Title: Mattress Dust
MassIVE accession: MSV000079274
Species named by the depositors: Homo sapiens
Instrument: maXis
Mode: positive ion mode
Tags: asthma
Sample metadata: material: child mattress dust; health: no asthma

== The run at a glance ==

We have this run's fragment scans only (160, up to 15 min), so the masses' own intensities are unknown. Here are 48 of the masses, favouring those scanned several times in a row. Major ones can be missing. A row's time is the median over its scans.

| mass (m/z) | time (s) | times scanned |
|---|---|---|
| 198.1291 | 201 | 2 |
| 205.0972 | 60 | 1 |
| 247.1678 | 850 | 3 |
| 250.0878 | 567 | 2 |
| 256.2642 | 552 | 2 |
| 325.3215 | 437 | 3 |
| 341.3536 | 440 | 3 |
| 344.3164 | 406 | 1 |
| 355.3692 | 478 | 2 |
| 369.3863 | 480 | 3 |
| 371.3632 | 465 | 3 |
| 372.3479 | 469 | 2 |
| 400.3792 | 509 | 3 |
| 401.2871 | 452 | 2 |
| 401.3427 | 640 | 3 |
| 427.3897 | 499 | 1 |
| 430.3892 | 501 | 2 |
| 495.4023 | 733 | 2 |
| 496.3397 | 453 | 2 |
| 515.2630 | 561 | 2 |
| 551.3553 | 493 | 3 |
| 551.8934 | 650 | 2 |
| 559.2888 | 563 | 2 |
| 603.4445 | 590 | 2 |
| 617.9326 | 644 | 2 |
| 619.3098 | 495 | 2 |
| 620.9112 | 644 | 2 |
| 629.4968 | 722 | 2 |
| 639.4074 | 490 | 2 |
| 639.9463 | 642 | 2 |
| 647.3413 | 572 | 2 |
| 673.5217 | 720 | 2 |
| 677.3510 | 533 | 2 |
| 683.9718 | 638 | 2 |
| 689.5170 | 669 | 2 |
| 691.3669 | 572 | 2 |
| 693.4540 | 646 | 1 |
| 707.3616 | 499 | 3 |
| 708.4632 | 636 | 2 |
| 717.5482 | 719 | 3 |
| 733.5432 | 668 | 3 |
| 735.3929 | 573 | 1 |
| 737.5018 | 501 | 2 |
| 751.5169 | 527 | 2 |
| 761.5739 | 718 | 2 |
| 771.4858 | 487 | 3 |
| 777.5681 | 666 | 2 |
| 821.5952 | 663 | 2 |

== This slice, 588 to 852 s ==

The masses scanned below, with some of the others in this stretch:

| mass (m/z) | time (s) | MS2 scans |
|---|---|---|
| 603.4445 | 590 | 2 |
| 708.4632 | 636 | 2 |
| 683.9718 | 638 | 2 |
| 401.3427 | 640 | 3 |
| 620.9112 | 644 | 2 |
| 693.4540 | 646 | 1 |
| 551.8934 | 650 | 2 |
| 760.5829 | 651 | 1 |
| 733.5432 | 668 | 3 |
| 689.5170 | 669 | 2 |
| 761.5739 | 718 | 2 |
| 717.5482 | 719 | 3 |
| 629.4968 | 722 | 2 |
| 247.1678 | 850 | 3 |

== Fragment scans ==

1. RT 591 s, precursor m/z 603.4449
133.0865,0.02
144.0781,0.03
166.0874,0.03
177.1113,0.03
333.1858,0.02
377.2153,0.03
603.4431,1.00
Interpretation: Ion C31H64NaO9+, likely [M+Na]+ of C31H64O9; structure open.
Structure candidates for C31H64O9 [M+Na]+, most likely first:
  CCCCCCCCCCCCCCCOCCOCCOCCOCCOCCOCCOCCOCCO 0.28
  CCCCCCCCCCCCCOCCOCCOCCOCCOCCOCCOCCOCCOCC 0.16
  CCCCCCCCCCCCOCC(C)OCC(C)OCC(C)OCCOCCOCCOCCOCCO 0.04
  not listed 0.52
Annotated peaks:
  603.4431 precursor
  377.2153 C16H34NaO8+
  333.1858 C14H30NaO7+

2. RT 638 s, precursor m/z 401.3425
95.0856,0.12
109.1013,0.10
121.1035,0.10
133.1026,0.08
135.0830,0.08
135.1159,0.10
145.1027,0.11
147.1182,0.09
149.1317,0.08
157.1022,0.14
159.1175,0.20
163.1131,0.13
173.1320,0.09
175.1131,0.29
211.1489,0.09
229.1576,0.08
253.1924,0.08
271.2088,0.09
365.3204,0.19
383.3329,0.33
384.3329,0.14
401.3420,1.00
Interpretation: Ion C27H45O2+, likely [M+H]+ of C27H44O2; structure open. Class: Steroids and steroid derivatives. A better scan would help confirm this.
Structure candidates for C27H44O2 [M+H]+, most likely first:
  7-Oxocholesterol, CC(C)CCCC(C)C1CCC2C3C(=O)C=C4CC(O)CCC4(C)C3CCC12C 0.23
  CC(C)CCCC(C)C1CCC2C3=C(C(=O)CC21C)C1(C)CC(O)CCC1CC3 0.06
  alfacalcidol, C=C1C(=CC=C2CCCC3(C)C2CCC3C(C)CCCC(C)C)CC(O)CC1O 0.04
  CC(C)CCCC(C)C1CCC2C3=C(C(=O)CC21C)C1(C)CCC(O)CC1CC3 0.04
  not listed 0.63
Annotated peaks:
  401.3420 precursor
  383.3329 C27H43O+ (loss of H2O)
  365.3204 C27H41+ (loss of 2 H2O)
  229.1576 C16H21O+
  211.1489 C16H19+
  175.1131 C12H15O+
  173.1320 C13H17+
  163.1131 C11H15O+
  159.1175 C12H15+
  157.1022 C12H13+
  149.1317 C11H17+
  147.1182 C11H15+
  145.1027 C11H13+
  135.1159 C10H15+
  133.1026 C10H13+
  109.1013 C8H13+
  95.0856 C7H11+

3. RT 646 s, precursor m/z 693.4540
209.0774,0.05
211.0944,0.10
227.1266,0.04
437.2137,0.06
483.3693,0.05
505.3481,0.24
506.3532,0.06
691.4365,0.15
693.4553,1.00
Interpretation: Best ion formula, uncertain: C37H66NaO10+.
Annotated peaks:
  693.4553 precursor
  437.2137 C21H34NaO8+
  209.0774 C9H14NaO4+

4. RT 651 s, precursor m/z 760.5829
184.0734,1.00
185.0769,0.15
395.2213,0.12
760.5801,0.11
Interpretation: Ion C42H83NO8P+, likely [M+H]+ of C42H82NO8P; structure open. Class: Glycerophospholipids.

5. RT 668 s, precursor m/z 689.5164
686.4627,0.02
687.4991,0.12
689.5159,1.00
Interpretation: Best ion formula, uncertain: C38H74O8P+. A better scan would help confirm this.

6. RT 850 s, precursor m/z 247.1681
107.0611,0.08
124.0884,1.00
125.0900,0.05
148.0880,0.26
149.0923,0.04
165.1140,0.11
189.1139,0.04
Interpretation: Best ion formula, uncertain: C12H19N6+.
Annotated peaks:
  165.1140 C8H13N4+ (loss of C4H6N2)
  148.0880 C8H10N3+ (loss of C4H9N3)
  124.0884 C6H10N3+
  107.0611 C6H7N2+

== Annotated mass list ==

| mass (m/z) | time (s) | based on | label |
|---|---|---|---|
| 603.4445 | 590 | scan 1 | probably C31H64O9 [M+Na]+ |
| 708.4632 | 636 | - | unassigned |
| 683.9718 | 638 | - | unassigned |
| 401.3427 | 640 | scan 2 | probably C27H44O2 [M+H]+ |
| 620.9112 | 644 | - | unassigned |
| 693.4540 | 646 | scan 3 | tentatively C37H66NaO10+ |
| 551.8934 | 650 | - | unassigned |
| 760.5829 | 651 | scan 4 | probably C42H82NO8P [M+H]+ |
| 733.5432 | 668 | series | probably a PEG-type polymer or detergent, one of a series 44.026 Da apart in neutral mass |
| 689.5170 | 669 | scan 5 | tentatively C38H74O8P+, in a PEG-type series, so probably a contaminant |
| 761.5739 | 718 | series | probably a PEG-type polymer or detergent, one of a series 44.026 Da apart in neutral mass |
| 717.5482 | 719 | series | probably a PEG-type polymer or detergent, one of a series 44.026 Da apart in neutral mass |
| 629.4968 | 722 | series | probably a PEG-type polymer or detergent, one of a series 44.026 Da apart in neutral mass |
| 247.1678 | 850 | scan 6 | tentatively C12H19N6+ |